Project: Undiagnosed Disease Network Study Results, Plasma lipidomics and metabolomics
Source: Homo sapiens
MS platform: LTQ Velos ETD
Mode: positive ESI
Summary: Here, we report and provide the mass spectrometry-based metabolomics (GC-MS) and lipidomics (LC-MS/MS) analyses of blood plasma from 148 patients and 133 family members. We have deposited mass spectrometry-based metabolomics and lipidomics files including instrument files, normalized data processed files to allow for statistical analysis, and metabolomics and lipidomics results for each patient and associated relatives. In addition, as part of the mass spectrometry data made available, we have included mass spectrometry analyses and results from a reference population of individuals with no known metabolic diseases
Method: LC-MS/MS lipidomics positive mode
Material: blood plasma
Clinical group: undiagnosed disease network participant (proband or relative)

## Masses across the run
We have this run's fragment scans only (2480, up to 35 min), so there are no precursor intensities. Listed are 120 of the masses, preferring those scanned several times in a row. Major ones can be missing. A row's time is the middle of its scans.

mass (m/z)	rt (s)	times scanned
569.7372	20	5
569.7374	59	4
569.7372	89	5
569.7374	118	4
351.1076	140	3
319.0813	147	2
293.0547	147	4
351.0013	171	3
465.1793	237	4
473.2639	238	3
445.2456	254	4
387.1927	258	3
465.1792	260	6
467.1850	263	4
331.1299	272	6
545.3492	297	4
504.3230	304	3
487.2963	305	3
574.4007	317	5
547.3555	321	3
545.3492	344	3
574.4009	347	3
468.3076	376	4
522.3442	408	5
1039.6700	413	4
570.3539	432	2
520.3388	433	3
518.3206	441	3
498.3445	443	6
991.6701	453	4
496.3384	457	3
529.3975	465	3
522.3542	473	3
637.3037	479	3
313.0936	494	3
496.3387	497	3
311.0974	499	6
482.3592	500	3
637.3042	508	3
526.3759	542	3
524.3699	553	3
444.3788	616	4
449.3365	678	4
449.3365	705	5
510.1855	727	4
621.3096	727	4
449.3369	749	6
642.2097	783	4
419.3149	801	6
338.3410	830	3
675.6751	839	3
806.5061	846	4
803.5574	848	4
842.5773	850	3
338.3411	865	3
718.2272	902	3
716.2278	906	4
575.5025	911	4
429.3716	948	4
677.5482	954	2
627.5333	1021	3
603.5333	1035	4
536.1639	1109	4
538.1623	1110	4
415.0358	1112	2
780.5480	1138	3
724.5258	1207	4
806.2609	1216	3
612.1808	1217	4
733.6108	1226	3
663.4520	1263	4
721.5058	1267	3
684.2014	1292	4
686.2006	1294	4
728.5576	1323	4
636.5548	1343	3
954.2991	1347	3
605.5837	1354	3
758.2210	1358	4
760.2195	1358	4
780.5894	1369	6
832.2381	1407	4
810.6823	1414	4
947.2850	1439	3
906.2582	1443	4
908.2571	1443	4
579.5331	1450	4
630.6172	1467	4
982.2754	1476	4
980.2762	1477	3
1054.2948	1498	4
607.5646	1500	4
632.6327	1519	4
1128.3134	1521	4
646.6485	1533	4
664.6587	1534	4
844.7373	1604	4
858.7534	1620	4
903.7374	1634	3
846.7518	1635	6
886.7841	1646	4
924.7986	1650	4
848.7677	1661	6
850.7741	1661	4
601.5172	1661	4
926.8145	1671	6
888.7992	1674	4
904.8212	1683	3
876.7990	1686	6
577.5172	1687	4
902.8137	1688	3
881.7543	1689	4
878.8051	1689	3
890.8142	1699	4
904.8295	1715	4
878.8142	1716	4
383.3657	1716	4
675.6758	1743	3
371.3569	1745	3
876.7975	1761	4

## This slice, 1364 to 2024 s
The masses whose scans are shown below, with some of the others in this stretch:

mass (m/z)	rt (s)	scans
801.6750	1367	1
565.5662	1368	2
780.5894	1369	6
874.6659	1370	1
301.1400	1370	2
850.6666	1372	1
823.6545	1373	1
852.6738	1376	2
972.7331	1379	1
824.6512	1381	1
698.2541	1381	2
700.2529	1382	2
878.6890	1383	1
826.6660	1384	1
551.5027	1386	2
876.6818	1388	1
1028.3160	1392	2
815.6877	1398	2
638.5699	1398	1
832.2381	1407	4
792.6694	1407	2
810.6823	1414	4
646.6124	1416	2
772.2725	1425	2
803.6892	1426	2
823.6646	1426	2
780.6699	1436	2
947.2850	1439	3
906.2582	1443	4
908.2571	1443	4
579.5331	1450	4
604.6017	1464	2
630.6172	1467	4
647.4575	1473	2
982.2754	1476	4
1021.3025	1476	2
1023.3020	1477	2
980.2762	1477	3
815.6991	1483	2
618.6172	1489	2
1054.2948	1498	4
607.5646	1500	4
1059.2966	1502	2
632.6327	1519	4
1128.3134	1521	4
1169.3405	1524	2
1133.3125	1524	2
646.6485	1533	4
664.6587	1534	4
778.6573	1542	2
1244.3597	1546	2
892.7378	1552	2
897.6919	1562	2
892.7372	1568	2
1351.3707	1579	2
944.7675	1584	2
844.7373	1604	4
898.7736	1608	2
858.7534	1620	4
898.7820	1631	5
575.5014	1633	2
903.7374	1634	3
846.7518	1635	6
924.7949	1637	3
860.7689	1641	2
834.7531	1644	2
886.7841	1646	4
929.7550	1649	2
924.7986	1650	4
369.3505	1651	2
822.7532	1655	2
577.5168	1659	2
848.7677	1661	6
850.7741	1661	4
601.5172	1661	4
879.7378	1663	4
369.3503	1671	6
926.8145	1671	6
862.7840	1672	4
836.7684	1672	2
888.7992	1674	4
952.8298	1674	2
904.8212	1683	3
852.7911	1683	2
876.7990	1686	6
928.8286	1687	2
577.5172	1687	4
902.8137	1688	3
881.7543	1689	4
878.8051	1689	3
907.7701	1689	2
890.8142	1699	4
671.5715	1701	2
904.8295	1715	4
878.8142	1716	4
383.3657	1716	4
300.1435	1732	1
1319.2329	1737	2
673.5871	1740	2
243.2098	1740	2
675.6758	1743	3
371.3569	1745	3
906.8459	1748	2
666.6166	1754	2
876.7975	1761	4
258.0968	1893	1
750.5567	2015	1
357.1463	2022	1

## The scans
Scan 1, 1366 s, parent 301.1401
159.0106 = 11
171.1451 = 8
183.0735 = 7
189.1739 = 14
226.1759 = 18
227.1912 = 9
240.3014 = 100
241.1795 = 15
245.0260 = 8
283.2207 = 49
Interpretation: Ion formula probably C16H22NaO4+. A better scan would help confirm this.

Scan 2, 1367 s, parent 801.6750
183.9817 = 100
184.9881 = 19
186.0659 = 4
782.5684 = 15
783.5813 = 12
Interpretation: Ion formula probably C46H92N2O6P+. What was isolated is the M+2 isotope of that ion.

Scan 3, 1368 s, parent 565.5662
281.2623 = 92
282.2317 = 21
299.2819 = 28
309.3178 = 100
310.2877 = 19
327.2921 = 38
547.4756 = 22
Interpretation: Composition C36H73N2O2+; not identified further. A better scan would help confirm this.

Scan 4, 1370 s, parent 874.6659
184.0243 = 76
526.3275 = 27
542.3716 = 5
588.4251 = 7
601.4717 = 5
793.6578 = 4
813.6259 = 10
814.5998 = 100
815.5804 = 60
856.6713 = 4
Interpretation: Ion formula probably C52H93NO7P+. A better scan would help confirm this.

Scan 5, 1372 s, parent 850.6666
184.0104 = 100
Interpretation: Ion formula probably C50H93NO7P+. A better scan would help confirm this. Much of the strong signal is not assigned to this ion.

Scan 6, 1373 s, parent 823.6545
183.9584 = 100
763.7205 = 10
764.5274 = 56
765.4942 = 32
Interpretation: Ion formula probably C46H91N2NaO6P+. What was isolated is the M+2 isotope of that ion.

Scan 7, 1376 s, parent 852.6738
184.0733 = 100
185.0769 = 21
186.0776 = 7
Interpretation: Probably PC O-42:5, C50H92NO7P, as [M+H]+. What was isolated is the M+2 isotope of that ion.

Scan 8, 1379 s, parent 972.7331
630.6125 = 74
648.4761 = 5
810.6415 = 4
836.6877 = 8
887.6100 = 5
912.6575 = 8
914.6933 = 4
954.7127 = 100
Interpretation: Ion formula probably C54H102NO13+. A better scan would help confirm this.

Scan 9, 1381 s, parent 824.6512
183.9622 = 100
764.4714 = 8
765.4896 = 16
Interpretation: Ion formula probably C48H91NO7P+. A better scan would help confirm this.

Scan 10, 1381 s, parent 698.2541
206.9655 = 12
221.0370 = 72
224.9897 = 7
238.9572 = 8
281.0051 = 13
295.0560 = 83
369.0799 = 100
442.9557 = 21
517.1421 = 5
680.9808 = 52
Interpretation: Reads as siloxane background ion. A better scan would help confirm this.

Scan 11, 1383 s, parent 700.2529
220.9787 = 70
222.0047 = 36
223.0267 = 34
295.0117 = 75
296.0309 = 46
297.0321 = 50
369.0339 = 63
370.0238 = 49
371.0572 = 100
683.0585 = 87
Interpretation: Reads as siloxane background ion. A better scan would help confirm this.

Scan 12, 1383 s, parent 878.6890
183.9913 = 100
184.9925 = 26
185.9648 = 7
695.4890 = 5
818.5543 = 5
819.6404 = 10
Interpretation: Ion formula probably C52H95NO7P+. What was isolated is the M+2 isotope of that ion.

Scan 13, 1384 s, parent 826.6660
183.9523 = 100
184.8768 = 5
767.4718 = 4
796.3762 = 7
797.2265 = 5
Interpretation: Ion formula probably C48H93NO7P+. Much of the strong signal is not assigned to this ion.

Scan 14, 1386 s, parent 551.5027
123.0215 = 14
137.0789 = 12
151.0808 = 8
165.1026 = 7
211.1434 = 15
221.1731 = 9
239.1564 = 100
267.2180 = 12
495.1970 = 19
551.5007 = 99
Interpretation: Composition C35H67O4+; not identified further. A better scan would help confirm this. Much of the strong signal is not assigned to this ion.

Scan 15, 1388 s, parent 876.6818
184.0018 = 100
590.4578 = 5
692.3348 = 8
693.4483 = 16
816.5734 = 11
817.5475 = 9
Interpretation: Probably PC O-44:6, C52H94NO7P, as [M+H]+. A better scan would help confirm this.

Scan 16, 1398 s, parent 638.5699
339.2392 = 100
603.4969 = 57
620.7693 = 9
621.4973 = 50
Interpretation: Ion formula probably C39H76NO5+. A better scan would help confirm this. Much of the strong signal is not assigned to this ion.

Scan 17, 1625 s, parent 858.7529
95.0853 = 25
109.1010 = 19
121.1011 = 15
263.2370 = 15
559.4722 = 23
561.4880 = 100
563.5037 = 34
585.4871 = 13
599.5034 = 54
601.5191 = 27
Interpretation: Level 3: TG 51:4 | C54H96O6 | [M+NH4]+.
Assigned peaks: 95.0853 C7H11+; 109.1010 C8H13+; 121.1011 C9H13+; 263.2370 C18H31O+; 559.4722 C36H63O4+; 561.4880 C36H65O4+; 563.5037 C36H67O4+; 585.4871 C38H65O4+; 599.5034 C39H67O4+; 601.5191 C39H69O4+

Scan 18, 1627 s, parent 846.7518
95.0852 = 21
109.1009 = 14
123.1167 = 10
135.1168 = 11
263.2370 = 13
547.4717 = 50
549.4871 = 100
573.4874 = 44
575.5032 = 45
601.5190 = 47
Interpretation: Level 3: TG 50:3 | C53H96O6 | [M+NH4]+.
Assigned peaks: 95.0852 C7H11+; 109.1009 C8H13+; 123.1167 C9H15+; 135.1168 C10H15+; 263.2370 C18H31O+; 547.4717 C35H63O4+; 549.4871 C35H65O4+; 573.4874 C37H65O4+; 575.5032 C37H67O4+; 601.5190 C39H69O4+

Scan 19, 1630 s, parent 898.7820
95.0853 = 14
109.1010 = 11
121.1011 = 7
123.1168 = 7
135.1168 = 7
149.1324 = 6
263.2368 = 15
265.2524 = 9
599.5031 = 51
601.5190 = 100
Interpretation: triacylglycerol; TG 54:5; C57H100O6; [M+NH4]+.
Assigned peaks: 95.0853 C7H11+; 109.1010 C8H13+; 121.1011 C9H13+; 123.1168 C9H15+; 135.1168 C10H15+; 149.1324 C11H17+; 263.2368 C18H31O+; 265.2524 C18H33O+; 599.5031 C39H67O4+; 601.5190 C39H69O4+

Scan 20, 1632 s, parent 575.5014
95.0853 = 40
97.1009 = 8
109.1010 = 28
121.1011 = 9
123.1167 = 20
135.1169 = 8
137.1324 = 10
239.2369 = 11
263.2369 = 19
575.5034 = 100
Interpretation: Composition C37H67O4+; not identified further. Likely class: Glycerolipids.
Assigned peaks: 95.0853 C7H11+; 97.1009 C7H13+; 109.1010 C8H13+; 121.1011 C9H13+; 123.1167 C9H15+; 135.1169 C10H15+; 137.1324 C10H17+; 239.2369 C16H31O+; 263.2369 C18H31O+; 575.5034 C37H67O4+ (precursor)

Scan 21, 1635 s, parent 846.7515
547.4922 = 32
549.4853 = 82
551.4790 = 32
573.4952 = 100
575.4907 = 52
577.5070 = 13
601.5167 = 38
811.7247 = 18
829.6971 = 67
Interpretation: Composition C53H100NO6+; not identified further. Likely class: Glycerolipids.
Assigned peaks: 547.4922 C32H67O6+; 549.4853 C35H65O4+; 575.4907 C36H65NO4+•; 577.5070 C36H67NO4+•; 601.5167 C39H69O4+

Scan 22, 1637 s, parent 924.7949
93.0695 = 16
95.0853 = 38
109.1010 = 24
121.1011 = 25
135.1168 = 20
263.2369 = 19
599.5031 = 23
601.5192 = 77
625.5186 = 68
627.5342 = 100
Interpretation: Lipid: TG 56:6 (C59H102O6, [M+NH4]+).
Assigned peaks: 93.0695 C7H9+; 95.0853 C7H11+; 109.1010 C8H13+; 121.1011 C9H13+; 135.1168 C10H15+; 263.2369 C18H31O+; 599.5031 C39H67O4+; 601.5192 C39H69O4+; 625.5186 C41H69O4+; 627.5342 C41H71O4+

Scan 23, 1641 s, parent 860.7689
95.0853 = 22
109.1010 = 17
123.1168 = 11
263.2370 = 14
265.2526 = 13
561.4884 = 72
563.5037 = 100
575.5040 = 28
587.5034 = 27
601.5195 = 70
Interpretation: Lipid: TG 51:3 (C54H98O6, [M+NH4]+).
Assigned peaks: 95.0853 C7H11+; 109.1010 C8H13+; 123.1168 C9H15+; 263.2370 C18H31O+; 265.2526 C18H33O+; 561.4884 C36H65O4+; 563.5037 C36H67O4+; 575.5040 C37H67O4+; 587.5034 C38H67O4+; 601.5195 C39H69O4+

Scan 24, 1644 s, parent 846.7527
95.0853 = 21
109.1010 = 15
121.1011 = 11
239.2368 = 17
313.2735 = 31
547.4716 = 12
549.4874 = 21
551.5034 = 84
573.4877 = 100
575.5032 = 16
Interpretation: Lipid: TG 50:3 (C53H96O6, [M+NH4]+).
Assigned peaks: 95.0853 C7H11+; 109.1010 C8H13+; 121.1011 C9H13+; 239.2368 C16H31O+; 313.2735 C19H37O3+; 547.4716 C35H63O4+; 549.4874 C35H65O4+; 551.5034 C35H67O4+; 573.4877 C37H65O4+; 575.5032 C37H67O4+

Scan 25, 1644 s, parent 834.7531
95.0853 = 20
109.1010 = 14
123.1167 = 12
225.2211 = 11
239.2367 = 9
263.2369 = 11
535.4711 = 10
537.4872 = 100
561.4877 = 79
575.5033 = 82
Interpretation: [M+NH4]+ of TG 49:2, C52H96O6 (rule-based lipid annotation).
Assigned peaks: 95.0853 C7H11+; 109.1010 C8H13+; 123.1167 C9H15+; 225.2211 C15H29O+; 239.2367 C16H31O+; 263.2369 C18H31O+; 535.4711 C34H63O4+; 537.4872 C34H65O4+; 561.4877 C36H65O4+; 575.5033 C37H67O4+

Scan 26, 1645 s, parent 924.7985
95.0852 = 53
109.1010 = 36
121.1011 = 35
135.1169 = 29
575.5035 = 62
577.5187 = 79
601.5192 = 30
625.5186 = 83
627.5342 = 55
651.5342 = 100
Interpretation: Lipid: TG 56:6 (C59H102O6, [M+NH4]+).
Assigned peaks: 95.0852 C7H11+; 109.1010 C8H13+; 121.1011 C9H13+; 135.1169 C10H15+; 575.5035 C37H67O4+; 577.5187 C37H69O4+; 601.5192 C39H69O4+; 625.5186 C41H69O4+; 627.5342 C41H71O4+; 651.5342 C43H71O4+

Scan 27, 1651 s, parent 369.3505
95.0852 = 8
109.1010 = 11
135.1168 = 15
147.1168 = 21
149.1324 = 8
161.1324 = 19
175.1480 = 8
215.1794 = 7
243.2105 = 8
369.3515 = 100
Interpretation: Composition C27H45+; not identified further. Likely class: Steroids and steroid derivatives.
Assigned peaks: 95.0852 C7H11+; 109.1010 C8H13+; 135.1168 C10H15+; 147.1168 C11H15+; 149.1324 C11H17+; 161.1324 C12H17+; 175.1480 C13H19+; 215.1794 C16H23+; 243.2105 C18H27+; 369.3515 C27H45+ (precursor)

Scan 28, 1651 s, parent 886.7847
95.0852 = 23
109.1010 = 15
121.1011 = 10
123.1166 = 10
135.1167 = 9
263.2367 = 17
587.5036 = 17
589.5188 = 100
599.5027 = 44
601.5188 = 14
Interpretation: Lipid: TG 53:4 (C56H100O6, [M+NH4]+).
Assigned peaks: 95.0852 C7H11+; 109.1010 C8H13+; 121.1011 C9H13+; 123.1166 C9H15+; 135.1167 C10H15+; 263.2367 C18H31O+; 587.5036 C38H67O4+; 589.5188 C38H69O4+; 599.5027 C39H67O4+; 601.5188 C39H69O4+

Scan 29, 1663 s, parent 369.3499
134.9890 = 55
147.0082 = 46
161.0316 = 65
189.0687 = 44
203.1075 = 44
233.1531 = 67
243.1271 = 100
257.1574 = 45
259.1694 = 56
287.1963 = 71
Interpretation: Composition C27H45+; not identified further. A better scan would help confirm this. Much of the strong signal is not assigned to this ion.

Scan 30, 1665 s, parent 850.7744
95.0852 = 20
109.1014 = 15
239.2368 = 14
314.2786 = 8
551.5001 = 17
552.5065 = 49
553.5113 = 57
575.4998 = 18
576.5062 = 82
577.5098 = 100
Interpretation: Composition C53H102NO6+; not identified further. What was isolated is the M+2 isotope of that ion.

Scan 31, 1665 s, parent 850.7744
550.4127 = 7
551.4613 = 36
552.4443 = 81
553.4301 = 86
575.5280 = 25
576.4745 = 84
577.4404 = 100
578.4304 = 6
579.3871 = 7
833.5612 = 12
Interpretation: Ion formula probably C53H102NO6+. What was isolated is the M+2 isotope of that ion.

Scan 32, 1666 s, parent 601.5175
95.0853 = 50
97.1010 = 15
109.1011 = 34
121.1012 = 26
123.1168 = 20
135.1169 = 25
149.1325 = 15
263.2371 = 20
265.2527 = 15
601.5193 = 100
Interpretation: Ion formula probably C39H69O4+.
Assigned peaks: 95.0853 C7H11+; 97.1010 C7H13+; 109.1011 C8H13+; 121.1012 C9H13+; 123.1168 C9H15+; 135.1169 C10H15+; 149.1325 C11H17+; 263.2371 C18H31O+; 265.2527 C18H33O+; 601.5193 C39H69O4+ (precursor)

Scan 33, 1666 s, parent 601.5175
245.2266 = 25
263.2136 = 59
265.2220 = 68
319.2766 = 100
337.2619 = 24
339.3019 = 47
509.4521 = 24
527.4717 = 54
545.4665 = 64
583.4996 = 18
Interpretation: Ion formula probably C39H69O4+. A better scan would help confirm this. Much of the strong signal is not assigned to this ion.

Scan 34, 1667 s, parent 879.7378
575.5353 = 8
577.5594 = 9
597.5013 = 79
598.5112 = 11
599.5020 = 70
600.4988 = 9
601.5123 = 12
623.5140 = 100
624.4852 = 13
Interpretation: Composition C55H100NaO6+; not identified further. A better scan would help confirm this.

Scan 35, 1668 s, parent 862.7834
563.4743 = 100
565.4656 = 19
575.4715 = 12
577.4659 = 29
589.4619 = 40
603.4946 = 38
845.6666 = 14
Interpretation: Composition C54H104NO6+; not identified further. A better scan would help confirm this. Much of the strong signal is not assigned to this ion.

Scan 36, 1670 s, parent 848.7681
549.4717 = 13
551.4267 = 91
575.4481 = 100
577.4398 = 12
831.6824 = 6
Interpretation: Composition C53H102NO6+; not identified further. A better scan would help confirm this. Much of the strong signal is not assigned to this ion.

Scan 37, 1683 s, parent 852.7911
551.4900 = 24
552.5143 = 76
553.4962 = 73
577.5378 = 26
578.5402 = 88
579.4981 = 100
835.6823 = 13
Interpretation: Ion formula probably C53H104NO6+. What was isolated is the M+2 isotope of that ion.

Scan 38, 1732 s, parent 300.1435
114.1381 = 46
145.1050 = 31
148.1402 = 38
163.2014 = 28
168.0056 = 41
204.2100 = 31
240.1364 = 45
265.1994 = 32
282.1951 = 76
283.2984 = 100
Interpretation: No annotation.

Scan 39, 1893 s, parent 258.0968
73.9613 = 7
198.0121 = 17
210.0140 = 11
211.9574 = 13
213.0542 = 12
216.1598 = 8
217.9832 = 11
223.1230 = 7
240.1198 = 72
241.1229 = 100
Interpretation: Not annotated.

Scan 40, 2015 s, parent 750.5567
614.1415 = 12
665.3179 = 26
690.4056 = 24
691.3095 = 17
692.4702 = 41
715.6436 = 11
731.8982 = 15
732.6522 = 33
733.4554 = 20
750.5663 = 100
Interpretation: Not annotated.

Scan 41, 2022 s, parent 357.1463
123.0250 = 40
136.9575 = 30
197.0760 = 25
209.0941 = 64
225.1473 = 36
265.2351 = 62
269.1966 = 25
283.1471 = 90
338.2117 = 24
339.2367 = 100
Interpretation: Mass differences fit C2H2O3 to 283.1471.

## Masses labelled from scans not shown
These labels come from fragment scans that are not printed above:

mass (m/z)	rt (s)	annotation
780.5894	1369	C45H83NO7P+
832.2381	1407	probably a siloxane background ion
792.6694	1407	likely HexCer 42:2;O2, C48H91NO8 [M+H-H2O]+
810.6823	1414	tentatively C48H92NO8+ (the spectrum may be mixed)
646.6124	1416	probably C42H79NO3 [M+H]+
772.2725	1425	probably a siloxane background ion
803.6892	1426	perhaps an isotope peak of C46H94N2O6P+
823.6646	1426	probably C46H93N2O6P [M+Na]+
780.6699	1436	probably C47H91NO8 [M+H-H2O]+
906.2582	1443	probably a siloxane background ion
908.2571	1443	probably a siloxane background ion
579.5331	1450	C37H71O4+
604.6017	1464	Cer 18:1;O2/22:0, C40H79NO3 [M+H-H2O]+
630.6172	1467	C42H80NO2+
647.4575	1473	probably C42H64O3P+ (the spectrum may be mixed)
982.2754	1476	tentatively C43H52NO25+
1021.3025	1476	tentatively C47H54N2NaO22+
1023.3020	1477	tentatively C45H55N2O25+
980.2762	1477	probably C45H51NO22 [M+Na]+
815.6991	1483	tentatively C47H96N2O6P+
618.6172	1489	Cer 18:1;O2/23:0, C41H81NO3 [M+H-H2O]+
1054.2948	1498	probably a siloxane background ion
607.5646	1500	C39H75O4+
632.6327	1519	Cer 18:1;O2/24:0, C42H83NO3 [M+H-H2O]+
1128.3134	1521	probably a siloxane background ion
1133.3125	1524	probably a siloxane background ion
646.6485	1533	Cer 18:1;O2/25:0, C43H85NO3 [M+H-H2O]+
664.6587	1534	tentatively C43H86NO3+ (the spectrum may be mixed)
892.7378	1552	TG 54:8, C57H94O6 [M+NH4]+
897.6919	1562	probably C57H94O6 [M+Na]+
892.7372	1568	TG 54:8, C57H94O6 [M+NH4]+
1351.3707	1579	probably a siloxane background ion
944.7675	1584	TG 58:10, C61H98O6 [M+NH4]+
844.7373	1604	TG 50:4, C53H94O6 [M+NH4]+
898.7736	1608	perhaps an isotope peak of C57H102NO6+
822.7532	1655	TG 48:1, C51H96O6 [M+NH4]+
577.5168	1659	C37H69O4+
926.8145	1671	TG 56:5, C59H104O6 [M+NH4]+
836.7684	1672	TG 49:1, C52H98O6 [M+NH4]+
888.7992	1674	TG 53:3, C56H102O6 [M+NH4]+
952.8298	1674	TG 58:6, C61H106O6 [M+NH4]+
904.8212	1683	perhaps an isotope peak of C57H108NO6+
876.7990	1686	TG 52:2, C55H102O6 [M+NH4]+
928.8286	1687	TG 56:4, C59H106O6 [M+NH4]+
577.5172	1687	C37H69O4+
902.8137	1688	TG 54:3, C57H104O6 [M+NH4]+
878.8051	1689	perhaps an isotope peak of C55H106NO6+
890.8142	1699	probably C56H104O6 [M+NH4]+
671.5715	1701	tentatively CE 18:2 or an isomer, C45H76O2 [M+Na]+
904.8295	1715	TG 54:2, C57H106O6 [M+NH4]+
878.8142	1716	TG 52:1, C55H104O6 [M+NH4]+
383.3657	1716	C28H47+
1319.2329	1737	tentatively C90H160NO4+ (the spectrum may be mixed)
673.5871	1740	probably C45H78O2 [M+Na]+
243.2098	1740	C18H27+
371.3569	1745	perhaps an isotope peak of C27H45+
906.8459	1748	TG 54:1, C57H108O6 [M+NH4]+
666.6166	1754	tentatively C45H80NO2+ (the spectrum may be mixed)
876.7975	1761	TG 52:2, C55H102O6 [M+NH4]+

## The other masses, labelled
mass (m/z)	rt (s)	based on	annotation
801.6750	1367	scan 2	perhaps an isotope peak of C46H92N2O6P+
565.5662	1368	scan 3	probably C36H73N2O2+
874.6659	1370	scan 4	tentatively C52H93NO7P+
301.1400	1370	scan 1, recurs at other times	tentatively C16H22NaO4+ (perhaps background, or a peak's tail)
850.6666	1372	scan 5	tentatively C50H93NO7P+ (the spectrum may be mixed)
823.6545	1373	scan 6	perhaps an isotope peak of C46H91N2NaO6P+
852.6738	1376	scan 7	perhaps an isotope peak of C50H93NO7P+
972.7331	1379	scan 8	tentatively C54H102NO13+
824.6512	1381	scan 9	tentatively C48H91NO7P+
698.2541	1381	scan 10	probably a siloxane background ion
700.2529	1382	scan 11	probably a siloxane background ion
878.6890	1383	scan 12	perhaps an isotope peak of C52H95NO7P+
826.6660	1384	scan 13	tentatively C48H93NO7P+ (the spectrum may be mixed)
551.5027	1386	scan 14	probably C35H67O4+ (the spectrum may be mixed)
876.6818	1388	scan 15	likely PC O-44:6, C52H94NO7P [M+H]+
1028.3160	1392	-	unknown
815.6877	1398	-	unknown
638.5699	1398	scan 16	tentatively C39H76NO5+ (the spectrum may be mixed)
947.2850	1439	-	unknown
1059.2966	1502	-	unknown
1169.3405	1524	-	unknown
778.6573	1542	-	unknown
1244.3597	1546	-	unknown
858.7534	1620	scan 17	TG 51:4, C54H96O6 [M+NH4]+
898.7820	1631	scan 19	TG 54:5, C57H100O6 [M+NH4]+
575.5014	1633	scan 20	C37H67O4+
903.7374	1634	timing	probably [M+Na]+ of the molecule that gives 898.7820 (TG 54:5)
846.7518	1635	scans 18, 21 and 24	TG 50:3, C53H96O6 [M+NH4]+
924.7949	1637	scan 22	TG 56:6, C59H102O6 [M+NH4]+
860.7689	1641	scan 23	TG 51:3, C54H98O6 [M+NH4]+
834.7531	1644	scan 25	TG 49:2, C52H96O6 [M+NH4]+
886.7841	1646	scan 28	TG 53:4, C56H100O6 [M+NH4]+
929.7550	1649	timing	probably [M+Na]+ of the molecule that gives 924.7986 (TG 56:6)
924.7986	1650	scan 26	TG 56:6, C59H102O6 [M+NH4]+
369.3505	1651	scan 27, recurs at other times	C27H45+ (perhaps background, or a peak's tail)
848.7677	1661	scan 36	probably C53H102NO6+ (the spectrum may be mixed)
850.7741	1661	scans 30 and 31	perhaps an isotope peak of C53H102NO6+
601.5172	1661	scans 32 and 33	tentatively C39H69O4+
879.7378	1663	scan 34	probably C55H100NaO6+
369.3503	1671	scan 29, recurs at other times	probably C27H45+ (the spectrum may be mixed) (perhaps background, or a peak's tail)
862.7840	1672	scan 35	probably C54H104NO6+ (the spectrum may be mixed)
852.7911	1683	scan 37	perhaps an isotope peak of C53H104NO6+
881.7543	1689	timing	probably [M+Na]+ of the molecule that gives 876.7990 (TG 52:2)
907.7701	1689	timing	probably [M+Na]+ of the molecule that gives 902.8137 (TG 54:3)
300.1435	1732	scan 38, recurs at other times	unknown (perhaps background, or a peak's tail)
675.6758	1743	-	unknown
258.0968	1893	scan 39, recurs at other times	unknown (perhaps background, or a peak's tail)
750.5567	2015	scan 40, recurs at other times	unknown (perhaps background, or a peak's tail)
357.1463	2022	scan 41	unknown

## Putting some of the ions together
- At 1631 s, 2 masses probably come from one molecule, TG 54:5 (C57H100O6): 898.7820 [M+NH4]+ and 903.7374 [M+Na]+.
- At 1650 s, 2 masses probably come from one molecule, TG 56:6 (C59H102O6): 924.7986 [M+NH4]+ and 929.7550 [M+Na]+.
- At 1686 s, 2 masses probably come from one molecule, TG 52:2 (C55H102O6): 876.7990 [M+NH4]+ and 881.7543 [M+Na]+.
- At 1688 s, 2 masses probably come from one molecule, TG 54:3 (C57H104O6): 902.8137 [M+NH4]+ and 907.7701 [M+Na]+.